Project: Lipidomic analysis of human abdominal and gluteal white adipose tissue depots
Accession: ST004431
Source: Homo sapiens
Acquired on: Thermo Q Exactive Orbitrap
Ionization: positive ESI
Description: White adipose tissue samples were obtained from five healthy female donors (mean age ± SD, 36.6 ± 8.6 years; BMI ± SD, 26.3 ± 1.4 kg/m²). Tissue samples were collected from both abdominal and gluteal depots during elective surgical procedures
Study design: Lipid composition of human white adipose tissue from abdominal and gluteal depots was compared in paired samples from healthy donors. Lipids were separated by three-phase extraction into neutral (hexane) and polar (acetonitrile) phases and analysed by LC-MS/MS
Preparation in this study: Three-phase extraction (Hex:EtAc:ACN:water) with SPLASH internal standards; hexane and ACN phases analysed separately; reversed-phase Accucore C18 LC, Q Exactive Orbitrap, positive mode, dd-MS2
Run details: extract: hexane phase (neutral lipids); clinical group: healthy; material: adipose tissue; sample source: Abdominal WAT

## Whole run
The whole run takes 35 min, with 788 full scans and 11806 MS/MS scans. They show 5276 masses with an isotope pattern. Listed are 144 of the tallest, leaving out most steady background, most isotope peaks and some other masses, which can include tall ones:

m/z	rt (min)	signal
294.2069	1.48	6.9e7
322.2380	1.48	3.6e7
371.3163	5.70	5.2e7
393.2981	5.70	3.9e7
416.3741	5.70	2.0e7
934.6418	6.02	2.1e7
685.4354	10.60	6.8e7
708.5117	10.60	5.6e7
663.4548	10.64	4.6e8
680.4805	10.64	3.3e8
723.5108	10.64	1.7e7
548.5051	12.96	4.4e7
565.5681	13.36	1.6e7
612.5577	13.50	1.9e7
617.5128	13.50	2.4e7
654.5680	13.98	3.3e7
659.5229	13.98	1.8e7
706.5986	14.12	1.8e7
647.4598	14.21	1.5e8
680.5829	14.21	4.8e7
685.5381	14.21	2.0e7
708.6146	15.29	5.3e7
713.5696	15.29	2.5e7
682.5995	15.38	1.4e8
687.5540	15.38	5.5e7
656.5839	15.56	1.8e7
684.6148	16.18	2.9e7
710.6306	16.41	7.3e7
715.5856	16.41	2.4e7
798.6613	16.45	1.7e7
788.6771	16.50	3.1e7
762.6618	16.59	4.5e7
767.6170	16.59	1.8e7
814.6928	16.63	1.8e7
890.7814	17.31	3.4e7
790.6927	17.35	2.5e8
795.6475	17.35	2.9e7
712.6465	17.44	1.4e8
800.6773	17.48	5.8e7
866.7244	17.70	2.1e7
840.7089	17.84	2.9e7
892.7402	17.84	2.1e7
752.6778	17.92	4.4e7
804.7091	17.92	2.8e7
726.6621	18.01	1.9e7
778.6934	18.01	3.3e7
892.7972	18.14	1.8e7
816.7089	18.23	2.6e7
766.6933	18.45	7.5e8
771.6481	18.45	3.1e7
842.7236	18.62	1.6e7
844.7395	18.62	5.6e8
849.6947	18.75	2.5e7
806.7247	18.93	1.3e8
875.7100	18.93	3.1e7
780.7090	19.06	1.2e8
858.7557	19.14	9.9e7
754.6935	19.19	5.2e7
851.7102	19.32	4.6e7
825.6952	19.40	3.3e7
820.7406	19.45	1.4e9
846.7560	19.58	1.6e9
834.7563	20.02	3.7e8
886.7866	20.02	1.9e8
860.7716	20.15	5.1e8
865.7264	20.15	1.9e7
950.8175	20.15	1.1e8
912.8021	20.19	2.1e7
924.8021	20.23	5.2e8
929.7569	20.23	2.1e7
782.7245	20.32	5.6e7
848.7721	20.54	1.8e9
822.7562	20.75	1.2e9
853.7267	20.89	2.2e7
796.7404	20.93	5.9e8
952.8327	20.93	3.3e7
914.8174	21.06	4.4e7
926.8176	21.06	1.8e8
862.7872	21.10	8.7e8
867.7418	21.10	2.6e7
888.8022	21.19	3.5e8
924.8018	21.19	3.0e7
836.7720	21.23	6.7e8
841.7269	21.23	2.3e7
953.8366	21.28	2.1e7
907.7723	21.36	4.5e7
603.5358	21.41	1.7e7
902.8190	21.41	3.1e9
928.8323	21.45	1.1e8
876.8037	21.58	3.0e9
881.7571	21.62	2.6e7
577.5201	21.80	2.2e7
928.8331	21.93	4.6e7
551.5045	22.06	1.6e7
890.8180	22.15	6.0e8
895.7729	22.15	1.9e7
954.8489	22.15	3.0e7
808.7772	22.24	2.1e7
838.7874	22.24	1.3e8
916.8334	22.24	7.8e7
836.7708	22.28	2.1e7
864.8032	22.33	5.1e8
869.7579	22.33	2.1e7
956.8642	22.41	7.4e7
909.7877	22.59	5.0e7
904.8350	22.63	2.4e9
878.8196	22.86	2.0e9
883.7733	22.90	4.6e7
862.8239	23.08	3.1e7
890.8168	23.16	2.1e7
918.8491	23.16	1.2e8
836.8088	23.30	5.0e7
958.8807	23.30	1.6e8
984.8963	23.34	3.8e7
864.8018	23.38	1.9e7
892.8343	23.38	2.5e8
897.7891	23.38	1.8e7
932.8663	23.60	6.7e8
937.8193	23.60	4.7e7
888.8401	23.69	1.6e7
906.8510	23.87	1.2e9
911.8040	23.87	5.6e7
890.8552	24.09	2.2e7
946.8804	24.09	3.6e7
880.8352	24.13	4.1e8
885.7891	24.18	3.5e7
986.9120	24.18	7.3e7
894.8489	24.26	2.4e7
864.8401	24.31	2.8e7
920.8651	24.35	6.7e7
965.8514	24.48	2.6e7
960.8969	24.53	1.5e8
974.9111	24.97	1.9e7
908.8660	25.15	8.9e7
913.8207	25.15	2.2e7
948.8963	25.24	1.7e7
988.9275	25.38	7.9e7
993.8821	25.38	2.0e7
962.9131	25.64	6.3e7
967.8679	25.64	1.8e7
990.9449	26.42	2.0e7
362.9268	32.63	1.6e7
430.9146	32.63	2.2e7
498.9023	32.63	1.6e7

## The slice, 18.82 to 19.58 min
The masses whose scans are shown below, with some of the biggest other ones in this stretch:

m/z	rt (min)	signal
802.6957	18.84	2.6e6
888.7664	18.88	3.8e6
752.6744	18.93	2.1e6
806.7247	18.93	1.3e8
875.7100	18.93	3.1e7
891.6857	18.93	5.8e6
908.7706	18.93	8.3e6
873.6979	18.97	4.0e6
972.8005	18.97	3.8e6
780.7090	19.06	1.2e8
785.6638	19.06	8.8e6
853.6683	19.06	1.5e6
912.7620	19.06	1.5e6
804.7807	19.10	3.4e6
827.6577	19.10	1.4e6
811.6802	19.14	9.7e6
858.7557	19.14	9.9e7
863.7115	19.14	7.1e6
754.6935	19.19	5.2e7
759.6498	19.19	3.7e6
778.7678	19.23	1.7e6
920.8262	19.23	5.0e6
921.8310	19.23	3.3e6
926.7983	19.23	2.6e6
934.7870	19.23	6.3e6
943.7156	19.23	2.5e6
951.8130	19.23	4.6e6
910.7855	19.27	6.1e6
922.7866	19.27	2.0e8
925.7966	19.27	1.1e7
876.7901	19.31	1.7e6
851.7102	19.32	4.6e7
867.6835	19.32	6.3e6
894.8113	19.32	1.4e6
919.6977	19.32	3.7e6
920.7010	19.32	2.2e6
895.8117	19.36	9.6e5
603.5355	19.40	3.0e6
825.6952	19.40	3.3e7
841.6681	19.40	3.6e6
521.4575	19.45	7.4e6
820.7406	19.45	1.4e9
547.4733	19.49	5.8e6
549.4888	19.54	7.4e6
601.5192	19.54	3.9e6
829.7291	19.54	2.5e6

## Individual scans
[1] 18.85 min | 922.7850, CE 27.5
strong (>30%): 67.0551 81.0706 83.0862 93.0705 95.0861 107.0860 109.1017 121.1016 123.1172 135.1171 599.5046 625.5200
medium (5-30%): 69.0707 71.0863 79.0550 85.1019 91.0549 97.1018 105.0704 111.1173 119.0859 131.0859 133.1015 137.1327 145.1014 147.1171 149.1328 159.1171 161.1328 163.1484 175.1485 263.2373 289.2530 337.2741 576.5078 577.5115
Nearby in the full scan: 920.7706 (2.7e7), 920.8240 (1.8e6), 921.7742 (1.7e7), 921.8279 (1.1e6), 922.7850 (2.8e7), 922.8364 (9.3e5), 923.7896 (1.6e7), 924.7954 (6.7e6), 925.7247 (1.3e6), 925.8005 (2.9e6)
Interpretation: [M+NH4]+ of TG 56:7, C59H100O6 (rule-based lipid annotation).
Fragment ions: 625.5200: C41H69O4+; 599.5046: C39H67O4+; 289.2530: C20H33O+; 263.2373: C18H31O+; 175.1485: C13H19+; 163.1484: C12H19+; 161.1328: C12H17+; 159.1171: C12H15+; 149.1328: C11H17+; 147.1171: C11H15+; 145.1014: C11H13+; 137.1327: C10H17+; 133.1015: C10H13+; 131.0859: C10H11+; 119.0859: C9H11+; 111.1173: C8H15+; 109.1017: C8H13+; 107.0860: C8H11+; 105.0704: C8H9+; 97.1018: C7H13+; 95.0861: C7H11+; 93.0705: C7H9+; 91.0549: C7H7+; 85.1019: C6H13+; 83.0862: C6H11+; 81.0706: C6H9+; 79.0550: C6H7+; 71.0863: C5H11+; 69.0707: C5H9+; 67.0551: C5H7+

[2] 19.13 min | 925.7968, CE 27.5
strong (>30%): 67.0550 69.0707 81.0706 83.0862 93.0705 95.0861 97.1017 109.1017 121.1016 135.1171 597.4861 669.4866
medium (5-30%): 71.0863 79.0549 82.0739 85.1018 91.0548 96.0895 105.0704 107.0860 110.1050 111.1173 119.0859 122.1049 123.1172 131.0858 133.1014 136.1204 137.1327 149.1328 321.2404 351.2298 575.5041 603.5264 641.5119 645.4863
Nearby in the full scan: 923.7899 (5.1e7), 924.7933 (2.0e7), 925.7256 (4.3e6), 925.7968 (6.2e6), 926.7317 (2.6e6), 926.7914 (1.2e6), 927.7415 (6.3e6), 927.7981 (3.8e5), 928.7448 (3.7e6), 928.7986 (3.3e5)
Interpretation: Ion formula C58H105N2O6+; adduct and structure open. Another ion of the same compound would help confirm this. (p = 0.98).
Fragment ions: 645.4863: C38H65N2O6+; 603.5264: C38H69NO4+•; 597.4861: C34H65N2O6+; 351.2298: C19H31N2O4+; 321.2404: C15H33N2O5+; 149.1328: C11H17+; 137.1327: C10H17+; 133.1014: C10H13+; 131.0858: C10H11+; 119.0859: C9H11+; 111.1173: C8H15+; 109.1017: C8H13+; 107.0860: C8H11+; 105.0704: C8H9+; 97.1017: C7H13+; 95.0861: C7H11+; 93.0705: C7H9+; 91.0548: C7H7+; 85.1018: C6H13+; 83.0862: C6H11+; 81.0706: C6H9+; 79.0549: C6H7+; 71.0863: C5H11+; 69.0707: C5H9+; 67.0550: C5H7+

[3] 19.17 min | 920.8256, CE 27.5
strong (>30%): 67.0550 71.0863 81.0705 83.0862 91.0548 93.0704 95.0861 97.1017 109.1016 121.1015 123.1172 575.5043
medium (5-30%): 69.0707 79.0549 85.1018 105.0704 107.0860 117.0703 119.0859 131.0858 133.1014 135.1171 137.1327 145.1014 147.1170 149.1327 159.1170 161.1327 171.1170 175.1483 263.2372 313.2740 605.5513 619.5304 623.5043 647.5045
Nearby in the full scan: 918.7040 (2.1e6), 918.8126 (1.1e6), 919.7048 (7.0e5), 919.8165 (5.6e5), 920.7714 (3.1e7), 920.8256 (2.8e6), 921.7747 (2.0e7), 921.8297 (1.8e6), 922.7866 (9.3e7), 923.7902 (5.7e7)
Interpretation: Tentative composition C57H110NO7+. The spectrum may be mixed.
Fragment ions: 619.5304: C39H71O5+; 605.5513: C39H73O4+; 575.5043: C37H67O4+; 175.1483: C13H19+; 171.1170: C13H15+; 161.1327: C12H17+; 159.1170: C12H15+; 149.1327: C11H17+; 147.1170: C11H15+; 145.1014: C11H13+; 137.1327: C10H17+; 133.1014: C10H13+; 131.0858: C10H11+; 119.0859: C9H11+; 117.0703: C9H9+; 109.1016: C8H13+; 107.0860: C8H11+; 105.0704: C8H9+; 97.1017: C7H13+; 95.0861: C7H11+; 93.0704: C7H9+; 91.0548: C7H7+; 85.1018: C6H13+; 83.0862: C6H11+; 81.0705: C6H9+; 79.0549: C6H7+; 71.0863: C5H11+; 69.0707: C5H9+; 67.0550: C5H7+

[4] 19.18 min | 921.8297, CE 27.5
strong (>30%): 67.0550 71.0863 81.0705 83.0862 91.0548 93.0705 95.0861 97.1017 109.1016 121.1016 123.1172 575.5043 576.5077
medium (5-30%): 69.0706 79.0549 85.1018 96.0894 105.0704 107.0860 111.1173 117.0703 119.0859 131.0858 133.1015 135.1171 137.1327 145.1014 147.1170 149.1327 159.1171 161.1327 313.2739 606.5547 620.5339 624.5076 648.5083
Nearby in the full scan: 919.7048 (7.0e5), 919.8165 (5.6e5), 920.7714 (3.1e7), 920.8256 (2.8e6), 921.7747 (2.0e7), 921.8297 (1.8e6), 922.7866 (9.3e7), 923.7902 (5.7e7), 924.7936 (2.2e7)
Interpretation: Tentative composition C61H109O5+. The spectrum may be mixed.
Fragment ions: 575.5043: C37H67O4+; 161.1327: C12H17+; 159.1171: C12H15+; 149.1327: C11H17+; 147.1170: C11H15+; 145.1014: C11H13+; 137.1327: C10H17+; 133.1015: C10H13+; 131.0858: C10H11+; 119.0859: C9H11+; 117.0703: C9H9+; 111.1173: C8H15+; 109.1016: C8H13+; 107.0860: C8H11+; 105.0704: C8H9+; 97.1017: C7H13+; 95.0861: C7H11+; 93.0705: C7H9+; 91.0548: C7H7+; 85.1018: C6H13+; 83.0862: C6H11+; 81.0705: C6H9+; 79.0549: C6H7+; 71.0863: C5H11+; 69.0706: C5H9+; 67.0550: C5H7+

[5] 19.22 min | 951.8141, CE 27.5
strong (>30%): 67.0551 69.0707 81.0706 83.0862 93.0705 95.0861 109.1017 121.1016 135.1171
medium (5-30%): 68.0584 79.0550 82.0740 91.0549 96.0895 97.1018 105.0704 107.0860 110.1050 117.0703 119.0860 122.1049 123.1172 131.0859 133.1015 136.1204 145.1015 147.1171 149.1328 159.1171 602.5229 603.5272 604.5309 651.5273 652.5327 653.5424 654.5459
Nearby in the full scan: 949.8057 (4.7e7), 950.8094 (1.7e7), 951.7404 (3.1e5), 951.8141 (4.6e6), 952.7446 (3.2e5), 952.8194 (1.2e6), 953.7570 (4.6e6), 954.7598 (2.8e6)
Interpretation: Ion formula C60H107N2O6+; adduct and structure open. Another ion of the same compound would help confirm this. (p = 0.98).
Fragment ions: 653.5424: C42H71NO4+•; 652.5327: C42H70NO4+; 651.5273: C42H69NO4+•; 604.5309: C38H70NO4+; 603.5272: C41H67N2O+; 159.1171: C12H15+; 149.1328: C11H17+; 147.1171: C11H15+; 145.1015: C11H13+; 133.1015: C10H13+; 131.0859: C10H11+; 119.0860: C9H11+; 117.0703: C9H9+; 109.1017: C8H13+; 107.0860: C8H11+; 105.0704: C8H9+; 97.1018: C7H13+; 95.0861: C7H11+; 93.0705: C7H9+; 91.0549: C7H7+; 83.0862: C6H11+; 81.0706: C6H9+; 79.0550: C6H7+; 69.0707: C5H9+; 67.0551: C5H7+

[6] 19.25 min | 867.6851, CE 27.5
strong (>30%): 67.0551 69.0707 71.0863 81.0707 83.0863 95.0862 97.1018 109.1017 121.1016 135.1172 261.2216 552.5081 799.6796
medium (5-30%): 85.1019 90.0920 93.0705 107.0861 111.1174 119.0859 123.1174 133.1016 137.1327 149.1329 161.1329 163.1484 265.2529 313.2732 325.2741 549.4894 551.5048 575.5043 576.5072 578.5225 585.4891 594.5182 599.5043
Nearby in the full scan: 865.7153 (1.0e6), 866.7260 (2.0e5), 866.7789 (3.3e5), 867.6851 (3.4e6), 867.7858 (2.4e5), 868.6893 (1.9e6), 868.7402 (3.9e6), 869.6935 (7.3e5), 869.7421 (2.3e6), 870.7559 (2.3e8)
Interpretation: Ion formula C53H96KO6+; adduct and structure open. Another ion of the same compound would help confirm this. (p = 0.91).
Fragment ions: 599.5043: C39H67O4+; 594.5182: C39H71KO+•; 585.4891: C38H65O4+; 578.5225: C39H71K+•; 576.5072: C39H69K+•; 575.5043: C37H67O4+; 551.5048: C35H67O4+; 549.4894: C35H65O4+; 325.2741: C20H37O3+; 265.2529: C18H33O+; 261.2216: C18H29O+; 163.1484: C12H19+; 161.1329: C12H17+; 149.1329: C11H17+; 137.1327: C10H17+; 133.1016: C10H13+; 119.0859: C9H11+; 111.1174: C8H15+; 109.1017: C8H13+; 107.0861: C8H11+; 97.1018: C7H13+; 95.0862: C7H11+; 93.0705: C7H9+; 85.1019: C6H13+; 83.0863: C6H11+; 81.0707: C6H9+; 71.0863: C5H11+; 69.0707: C5H9+; 67.0551: C5H7+

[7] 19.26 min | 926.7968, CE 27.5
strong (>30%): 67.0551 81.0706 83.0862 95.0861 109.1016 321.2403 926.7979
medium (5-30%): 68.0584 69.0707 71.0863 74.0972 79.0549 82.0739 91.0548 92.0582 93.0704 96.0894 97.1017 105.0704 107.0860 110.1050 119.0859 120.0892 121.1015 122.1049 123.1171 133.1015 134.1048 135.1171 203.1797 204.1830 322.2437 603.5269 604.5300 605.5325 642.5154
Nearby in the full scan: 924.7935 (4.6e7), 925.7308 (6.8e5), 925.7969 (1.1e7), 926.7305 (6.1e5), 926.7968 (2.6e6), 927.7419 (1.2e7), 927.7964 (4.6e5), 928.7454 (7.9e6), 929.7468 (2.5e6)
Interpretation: Low-mass fragments fit 133.1015 C10H13+, 119.0859 C9H11+, 109.1016 C8H13+, 107.0860 C8H11+, 105.0704 C8H9+, 97.1017 C7H13+, 95.0861 C7H11+, 93.0704 C7H9+, 91.0548 C7H7+, 83.0862 C6H11+, 81.0706 C6H9+, 79.0549 C6H7+, 74.0972 C4H12N+, 71.0863 C5H11+, 69.0707 C5H9+, 67.0551 C5H7+. No formula scored well. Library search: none.

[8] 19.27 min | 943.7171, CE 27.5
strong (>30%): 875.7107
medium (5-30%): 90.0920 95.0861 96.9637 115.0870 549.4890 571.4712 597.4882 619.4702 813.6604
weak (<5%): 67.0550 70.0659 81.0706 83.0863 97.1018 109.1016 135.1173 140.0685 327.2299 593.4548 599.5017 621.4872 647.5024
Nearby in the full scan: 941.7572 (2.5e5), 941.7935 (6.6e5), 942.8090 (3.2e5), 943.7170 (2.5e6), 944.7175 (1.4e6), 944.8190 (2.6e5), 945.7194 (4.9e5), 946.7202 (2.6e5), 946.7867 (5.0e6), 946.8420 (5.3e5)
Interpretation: This mass peaks at the same time as that of scan 1, and the two masses fit one molecule, C59H100O6, as [M+NH4]+ there and [M+K]+ here. That would make the ion C59H100KO6+.

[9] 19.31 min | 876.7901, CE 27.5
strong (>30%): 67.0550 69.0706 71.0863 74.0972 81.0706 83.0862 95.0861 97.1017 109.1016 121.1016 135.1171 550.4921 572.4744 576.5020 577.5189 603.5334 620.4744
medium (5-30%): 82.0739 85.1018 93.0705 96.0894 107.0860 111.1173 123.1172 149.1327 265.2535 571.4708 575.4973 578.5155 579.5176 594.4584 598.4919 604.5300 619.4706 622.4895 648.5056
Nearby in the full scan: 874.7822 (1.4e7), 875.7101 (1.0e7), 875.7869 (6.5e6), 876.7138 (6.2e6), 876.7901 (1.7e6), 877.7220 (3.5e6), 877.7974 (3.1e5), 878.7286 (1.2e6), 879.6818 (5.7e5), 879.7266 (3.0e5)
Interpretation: Tentative composition C55H104NO6+. The selected precursor is its M+2 isotope peak. (p = 0.77) The spectrum may be mixed.

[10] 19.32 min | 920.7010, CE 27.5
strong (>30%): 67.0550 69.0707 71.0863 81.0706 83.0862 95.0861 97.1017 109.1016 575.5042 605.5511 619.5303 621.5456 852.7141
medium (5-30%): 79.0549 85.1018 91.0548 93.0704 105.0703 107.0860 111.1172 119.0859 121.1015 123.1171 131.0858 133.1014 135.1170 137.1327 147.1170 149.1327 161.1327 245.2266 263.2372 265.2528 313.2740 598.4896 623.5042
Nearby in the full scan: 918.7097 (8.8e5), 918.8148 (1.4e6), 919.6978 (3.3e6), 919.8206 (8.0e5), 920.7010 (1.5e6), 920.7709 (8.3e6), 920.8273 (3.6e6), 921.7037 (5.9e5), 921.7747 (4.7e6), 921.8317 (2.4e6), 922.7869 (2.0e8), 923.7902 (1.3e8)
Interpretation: Low-mass fragments fit 149.1327 C11H17+, 147.1170 C11H15+, 137.1327 C10H17+, 133.1014 C10H13+, 131.0858 C10H11+, 119.0859 C9H11+, 111.1172 C8H15+, 109.1016 C8H13+, 107.0860 C8H11+, 105.0703 C8H9+, 97.1017 C7H13+, 95.0861 C7H11+, 93.0704 C7H9+, 91.0548 C7H7+, 85.1018 C6H13+, 83.0862 C6H11+, 81.0706 C6H9+, 79.0549 C6H7+, 71.0863 C5H11+, 69.0707 C5H9+, 67.0550 C5H7+. No formula scored well. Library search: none. The spectrum may be mixed.

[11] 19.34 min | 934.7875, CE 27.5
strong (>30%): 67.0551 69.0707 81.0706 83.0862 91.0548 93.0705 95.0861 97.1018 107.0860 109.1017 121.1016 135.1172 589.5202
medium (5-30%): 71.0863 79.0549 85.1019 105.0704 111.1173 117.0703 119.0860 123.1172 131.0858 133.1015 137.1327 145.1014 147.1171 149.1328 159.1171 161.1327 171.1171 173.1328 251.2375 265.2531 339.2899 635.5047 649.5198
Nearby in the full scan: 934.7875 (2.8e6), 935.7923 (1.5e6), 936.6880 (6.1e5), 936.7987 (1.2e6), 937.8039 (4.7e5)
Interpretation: Lipid: TG 57:8 (C60H100O6, [M+NH4]+).
Fragment ions: 635.5047: C42H67O4+; 589.5202: C38H69O4+; 339.2899: C21H39O3+; 265.2531: C18H33O+; 251.2375: C17H31O+; 173.1328: C13H17+; 171.1171: C13H15+; 161.1327: C12H17+; 159.1171: C12H15+; 149.1328: C11H17+; 147.1171: C11H15+; 145.1014: C11H13+; 137.1327: C10H17+; 133.1015: C10H13+; 131.0858: C10H11+; 119.0860: C9H11+; 117.0703: C9H9+; 111.1173: C8H15+; 109.1017: C8H13+; 107.0860: C8H11+; 105.0704: C8H9+; 97.1018: C7H13+; 95.0861: C7H11+; 93.0705: C7H9+; 91.0548: C7H7+; 85.1019: C6H13+; 83.0862: C6H11+; 81.0706: C6H9+; 79.0549: C6H7+; 71.0863: C5H11+; 69.0707: C5H9+; 67.0551: C5H7+

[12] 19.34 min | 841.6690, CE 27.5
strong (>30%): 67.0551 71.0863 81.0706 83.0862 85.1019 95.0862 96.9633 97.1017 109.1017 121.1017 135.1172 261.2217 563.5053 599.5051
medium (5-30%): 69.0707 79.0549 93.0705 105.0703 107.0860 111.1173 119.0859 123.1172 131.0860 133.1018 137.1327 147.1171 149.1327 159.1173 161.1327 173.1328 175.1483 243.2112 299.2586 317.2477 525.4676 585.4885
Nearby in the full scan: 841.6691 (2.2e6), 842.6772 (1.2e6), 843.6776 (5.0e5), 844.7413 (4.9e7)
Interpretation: Tentative composition C51H94KO6+.
Fragment ions: 599.5051: C39H67O4+; 585.4885: C38H65O4+; 563.5053: C36H67O4+; 525.4676: C36H61O2+; 299.2586: C18H35O3+; 261.2217: C18H29O+; 243.2112: C18H27+; 175.1483: C13H19+; 173.1328: C13H17+; 161.1327: C12H17+; 159.1173: C12H15+; 149.1327: C11H17+; 147.1171: C11H15+; 137.1327: C10H17+; 133.1018: C10H13+; 131.0860: C10H11+; 119.0859: C9H11+; 111.1173: C8H15+; 109.1017: C8H13+; 107.0860: C8H11+; 105.0703: C8H9+; 97.1017: C7H13+; 95.0862: C7H11+; 93.0705: C7H9+; 85.1019: C6H13+; 83.0862: C6H11+; 81.0706: C6H9+; 79.0549: C6H7+; 71.0863: C5H11+; 69.0707: C5H9+; 67.0551: C5H7+

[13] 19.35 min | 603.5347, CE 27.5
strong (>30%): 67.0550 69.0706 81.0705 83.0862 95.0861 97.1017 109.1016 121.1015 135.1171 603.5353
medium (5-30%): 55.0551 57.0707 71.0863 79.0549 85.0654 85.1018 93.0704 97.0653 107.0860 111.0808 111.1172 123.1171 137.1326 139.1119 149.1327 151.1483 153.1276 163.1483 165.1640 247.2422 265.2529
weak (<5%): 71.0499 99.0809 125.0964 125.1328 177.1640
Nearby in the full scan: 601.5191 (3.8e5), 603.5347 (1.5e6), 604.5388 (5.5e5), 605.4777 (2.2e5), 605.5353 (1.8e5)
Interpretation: Ion C39H71O4+, likely [M+H-H2O]+ of C39H72O5; structure open. (p = 0.95). Class: Glycerolipids.
Fragment ions: 603.5353: C39H71O4+ (precursor); 165.1640: C12H21+; 163.1483: C12H19+; 153.1276: C10H17O+; 151.1483: C11H19+; 149.1327: C11H17+; 139.1119: C9H15O+; 137.1326: C10H17+; 125.1328: C9H17+; 111.1172: C8H15+; 111.0808: C7H11O+; 109.1016: C8H13+; 107.0860: C8H11+; 99.0809: C6H11O+; 97.1017: C7H13+; 97.0653: C6H9O+; 95.0861: C7H11+; 93.0704: C7H9+; 85.1018: C6H13+; 85.0654: C5H9O+; 83.0862: C6H11+; 81.0705: C6H9+; 79.0549: C6H7+; 71.0863: C5H11+; 71.0499: C4H7O+; 69.0706: C5H9+; 67.0550: C5H7+; 57.0707: C4H9+; 55.0551: C4H7+

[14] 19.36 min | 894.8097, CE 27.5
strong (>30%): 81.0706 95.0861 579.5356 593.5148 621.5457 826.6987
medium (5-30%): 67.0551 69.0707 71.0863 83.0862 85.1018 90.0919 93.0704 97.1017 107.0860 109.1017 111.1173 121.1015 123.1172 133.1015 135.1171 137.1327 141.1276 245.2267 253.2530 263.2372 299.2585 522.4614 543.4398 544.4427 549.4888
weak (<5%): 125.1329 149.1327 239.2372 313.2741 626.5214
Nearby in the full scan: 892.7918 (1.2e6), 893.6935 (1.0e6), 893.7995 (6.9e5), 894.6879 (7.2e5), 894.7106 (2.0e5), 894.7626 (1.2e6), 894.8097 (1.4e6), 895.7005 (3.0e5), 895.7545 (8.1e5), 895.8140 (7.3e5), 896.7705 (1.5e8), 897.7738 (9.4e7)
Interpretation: Ion formula C55H108NO7+; adduct and structure open. (p = 0.96) The spectrum may be mixed.
Fragment ions: 593.5148: C37H69O5+; 579.5356: C37H71O4+; 549.4888: C35H65O4+; 313.2741: C19H37O3+; 299.2585: C18H35O3+; 253.2530: C17H33O+; 245.2267: C18H29+; 239.2372: C16H31O+; 149.1327: C11H17+; 141.1276: C9H17O+; 137.1327: C10H17+; 133.1015: C10H13+; 125.1329: C9H17+; 111.1173: C8H15+; 109.1017: C8H13+; 107.0860: C8H11+; 97.1017: C7H13+; 95.0861: C7H11+; 93.0704: C7H9+; 85.1018: C6H13+; 83.0862: C6H11+; 81.0706: C6H9+; 71.0863: C5H11+; 69.0707: C5H9+; 67.0551: C5H7+

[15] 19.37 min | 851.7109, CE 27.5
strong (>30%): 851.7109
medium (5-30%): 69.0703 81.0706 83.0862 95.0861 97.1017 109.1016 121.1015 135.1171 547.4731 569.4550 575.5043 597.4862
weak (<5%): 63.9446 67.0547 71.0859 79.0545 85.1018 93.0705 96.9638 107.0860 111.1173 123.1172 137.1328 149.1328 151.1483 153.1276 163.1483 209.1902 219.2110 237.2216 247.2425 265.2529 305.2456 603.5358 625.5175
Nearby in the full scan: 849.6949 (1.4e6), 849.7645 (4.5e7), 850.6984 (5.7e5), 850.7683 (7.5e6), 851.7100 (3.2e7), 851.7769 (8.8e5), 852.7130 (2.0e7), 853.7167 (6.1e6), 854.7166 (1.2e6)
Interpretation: Ion C53H96NaO6+, likely [M+Na]+ of C53H96O6; structure open. (p = 0.94).
Fragment ions: 851.7109: C53H96NaO6+ (precursor); 625.5175: C39H70NaO4+; 597.4862: C37H66NaO4+; 569.4550: C35H62NaO4+; 265.2529: C18H33O+; 247.2425: C18H31+; 237.2216: C16H29O+; 219.2110: C16H27+; 209.1902: C14H25O+; 153.1276: C10H17O+; 149.1328: C11H17+; 137.1328: C10H17+; 111.1173: C8H15+; 109.1016: C8H13+; 107.0860: C8H11+; 97.1017: C7H13+; 95.0861: C7H11+; 93.0705: C7H9+; 83.0862: C6H11+; 81.0706: C6H9+; 79.0545: C6H7+; 71.0859: C5H11+; 69.0703: C5H9+; 67.0547: C5H7+

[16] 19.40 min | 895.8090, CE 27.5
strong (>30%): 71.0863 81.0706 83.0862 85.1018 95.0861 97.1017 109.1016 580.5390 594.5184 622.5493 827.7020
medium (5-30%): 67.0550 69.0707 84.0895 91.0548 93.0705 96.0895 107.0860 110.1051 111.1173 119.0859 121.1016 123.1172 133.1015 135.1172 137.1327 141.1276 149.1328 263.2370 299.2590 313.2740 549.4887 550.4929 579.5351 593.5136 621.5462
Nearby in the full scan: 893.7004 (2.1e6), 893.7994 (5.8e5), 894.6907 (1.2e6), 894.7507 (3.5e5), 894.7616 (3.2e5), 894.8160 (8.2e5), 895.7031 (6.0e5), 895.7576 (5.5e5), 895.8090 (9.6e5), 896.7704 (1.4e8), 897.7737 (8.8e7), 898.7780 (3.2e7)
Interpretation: Low-mass fragments fit 149.1328 C11H17+, 137.1327 C10H17+, 133.1015 C10H13+, 119.0859 C9H11+, 111.1173 C8H15+, 109.1016 C8H13+, 107.0860 C8H11+, 97.1017 C7H13+, 95.0861 C7H11+, 93.0705 C7H9+, 91.0548 C7H7+, 85.1018 C6H13+, 83.0862 C6H11+, 81.0706 C6H9+, 71.0863 C5H11+, 69.0707 C5H9+, 67.0550 C5H7+. No formula scored well. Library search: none. The spectrum may be mixed.

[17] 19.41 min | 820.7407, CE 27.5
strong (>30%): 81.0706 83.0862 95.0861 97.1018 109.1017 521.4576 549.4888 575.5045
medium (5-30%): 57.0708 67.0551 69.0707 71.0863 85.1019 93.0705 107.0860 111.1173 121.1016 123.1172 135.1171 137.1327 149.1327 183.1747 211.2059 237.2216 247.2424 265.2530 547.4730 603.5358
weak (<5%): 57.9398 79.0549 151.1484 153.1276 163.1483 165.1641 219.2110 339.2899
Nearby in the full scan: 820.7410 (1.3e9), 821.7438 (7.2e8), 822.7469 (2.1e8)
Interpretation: Elutes with scan 12, and together they fit one molecule, C51H94O6, as [M+K]+ there and [M+NH4]+ here. [M+NH4]+ of TG 48:2, C51H94O6 (rule-based lipid annotation).
Fragment ions: 603.5358: C39H71O4+; 575.5045: C37H67O4+; 549.4888: C35H65O4+; 547.4730: C35H63O4+; 521.4576: C33H61O4+; 265.2530: C18H33O+; 247.2424: C18H31+; 237.2216: C16H29O+; 219.2110: C16H27+; 211.2059: C14H27O+; 183.1747: C12H23O+; 165.1641: C12H21+; 163.1483: C12H19+; 151.1484: C11H19+; 149.1327: C11H17+; 137.1327: C10H17+; 111.1173: C8H15+; 109.1017: C8H13+; 107.0860: C8H11+; 97.1018: C7H13+; 95.0861: C7H11+; 93.0705: C7H9+; 85.1019: C6H13+; 83.0862: C6H11+; 81.0706: C6H9+; 71.0863: C5H11+; 69.0707: C5H9+; 67.0551: C5H7+; 57.0708: C4H9+

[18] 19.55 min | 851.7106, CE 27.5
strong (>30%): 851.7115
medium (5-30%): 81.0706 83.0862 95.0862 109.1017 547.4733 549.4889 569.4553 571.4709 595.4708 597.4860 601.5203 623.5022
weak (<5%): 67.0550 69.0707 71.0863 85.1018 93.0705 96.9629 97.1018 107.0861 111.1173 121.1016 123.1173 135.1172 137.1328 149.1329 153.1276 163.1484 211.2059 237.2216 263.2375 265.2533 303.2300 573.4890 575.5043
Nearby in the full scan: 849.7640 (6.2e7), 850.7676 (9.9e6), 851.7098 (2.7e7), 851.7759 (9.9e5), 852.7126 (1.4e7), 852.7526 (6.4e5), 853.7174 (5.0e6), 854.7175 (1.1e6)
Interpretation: Ion C53H96NaO6+, likely [M+Na]+ of C53H96O6; structure open. (p = 0.92).
Fragment ions: 851.7115: C53H96NaO6+ (precursor); 623.5022: C39H68NaO4+; 595.4708: C37H64NaO4+; 571.4709: C35H64NaO4+; 569.4553: C35H62NaO4+; 303.2300: C18H32NaO2+; 265.2533: C18H33O+; 263.2375: C18H31O+; 237.2216: C16H29O+; 211.2059: C14H27O+; 163.1484: C12H19+; 153.1276: C10H17O+; 149.1329: C11H17+; 137.1328: C10H17+; 111.1173: C8H15+; 109.1017: C8H13+; 107.0861: C8H11+; 97.1018: C7H13+; 95.0862: C7H11+; 93.0705: C7H9+; 85.1018: C6H13+; 83.0862: C6H11+; 81.0706: C6H9+; 71.0863: C5H11+; 69.0707: C5H9+; 67.0550: C5H7+

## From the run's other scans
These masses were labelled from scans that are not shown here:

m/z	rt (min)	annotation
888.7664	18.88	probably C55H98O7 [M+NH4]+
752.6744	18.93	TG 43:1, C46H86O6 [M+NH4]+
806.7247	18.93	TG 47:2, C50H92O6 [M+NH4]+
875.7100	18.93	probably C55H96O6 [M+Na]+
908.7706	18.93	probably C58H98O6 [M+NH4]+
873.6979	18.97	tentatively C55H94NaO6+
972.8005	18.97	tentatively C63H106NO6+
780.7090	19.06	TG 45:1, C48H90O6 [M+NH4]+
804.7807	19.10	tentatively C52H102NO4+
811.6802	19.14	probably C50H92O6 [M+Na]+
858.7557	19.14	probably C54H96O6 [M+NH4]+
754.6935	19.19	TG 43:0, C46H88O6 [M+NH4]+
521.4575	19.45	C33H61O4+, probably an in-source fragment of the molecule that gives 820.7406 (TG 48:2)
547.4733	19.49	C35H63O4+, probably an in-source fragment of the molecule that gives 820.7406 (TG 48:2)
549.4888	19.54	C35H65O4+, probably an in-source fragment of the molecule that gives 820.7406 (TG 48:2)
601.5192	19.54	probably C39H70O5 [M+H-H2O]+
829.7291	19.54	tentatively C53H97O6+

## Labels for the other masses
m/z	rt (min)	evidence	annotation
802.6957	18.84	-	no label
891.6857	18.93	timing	probably [M+K]+ of the molecule that gives 875.7100 (C55H96O6)
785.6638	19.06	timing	probably [M+Na]+ of the molecule that gives 780.7090 (TG 45:1)
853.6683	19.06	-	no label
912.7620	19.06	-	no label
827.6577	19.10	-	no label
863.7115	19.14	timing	probably [M+Na]+ of the molecule that gives 858.7557 (C54H96O6)
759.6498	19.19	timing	probably [M+Na]+ of the molecule that gives 754.6935 (TG 43:0)
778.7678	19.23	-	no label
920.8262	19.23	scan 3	tentatively C57H110NO7+ (the spectrum may be mixed)
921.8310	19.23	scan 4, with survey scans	probably an isotope peak of 920.8262, and not the ion that its scan alone suggests
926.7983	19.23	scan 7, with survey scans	probably an isotope peak of 922.7866
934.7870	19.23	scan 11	TG 57:8, C60H100O6 [M+NH4]+
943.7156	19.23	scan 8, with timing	probably [M+K]+ of the molecule that gives 922.7866 (TG 56:7)
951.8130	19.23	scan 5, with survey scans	probably an isotope peak of 948.8021, and not the ion that its scan alone suggests
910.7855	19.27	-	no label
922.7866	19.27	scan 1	TG 56:7, C59H100O6 [M+NH4]+
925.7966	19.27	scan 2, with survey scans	probably an isotope peak of 922.7866, and not the ion that its scan alone suggests
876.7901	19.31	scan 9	perhaps an isotope peak of C55H104NO6+
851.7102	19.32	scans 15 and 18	probably C53H96O6 [M+Na]+
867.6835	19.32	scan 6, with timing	probably [M+K]+ of the molecule that gives 851.7102 (C53H96O6)
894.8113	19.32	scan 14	C55H108NO7+ (the spectrum may be mixed)
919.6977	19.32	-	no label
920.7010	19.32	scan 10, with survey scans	probably an isotope peak of 919.6977
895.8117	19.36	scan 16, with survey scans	probably an isotope peak of 894.8113
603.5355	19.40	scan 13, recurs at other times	probably C39H72O5 [M+H-H2O]+ (perhaps background, or a peak's tail)
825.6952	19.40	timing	probably [M+Na]+ of the molecule that gives 820.7406 (TG 48:2)
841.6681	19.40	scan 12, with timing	probably [M+K]+ of the molecule that gives 820.7406 (TG 48:2)
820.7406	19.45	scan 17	TG 48:2, C51H94O6 [M+NH4]+

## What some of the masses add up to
- At 18.93 min, 2 masses probably come from one molecule, C55H96O6: 875.7100 [M+Na]+ and 891.6857 [M+K]+.
- At 19.06 min, 2 masses probably come from one molecule, TG 45:1 (C48H90O6): 780.7090 [M+NH4]+ and 785.6638 [M+Na]+.
- At 19.14 min, 2 masses probably come from one molecule, C54H96O6: 858.7557 [M+NH4]+ and 863.7115 [M+Na]+.
- At 19.19 min, 2 masses probably come from one molecule, TG 43:0 (C46H88O6): 754.6935 [M+NH4]+ and 759.6498 [M+Na]+.
- At 19.27 min, 2 masses probably come from one molecule, TG 56:7 (C59H100O6): 922.7866 [M+NH4]+ and 943.7156 [M+K]+.
- At 19.32 min, 2 masses probably come from one molecule, C53H96O6: 851.7102 [M+Na]+ and 867.6835 [M+K]+.
- At 19.45 min, 6 masses probably come from one molecule, TG 48:2 (C51H94O6): 820.7406 [M+NH4]+, 825.6952 [M+Na]+, 841.6681 [M+K]+, 521.4575 fragment, 547.4733 fragment and 549.4888 fragment.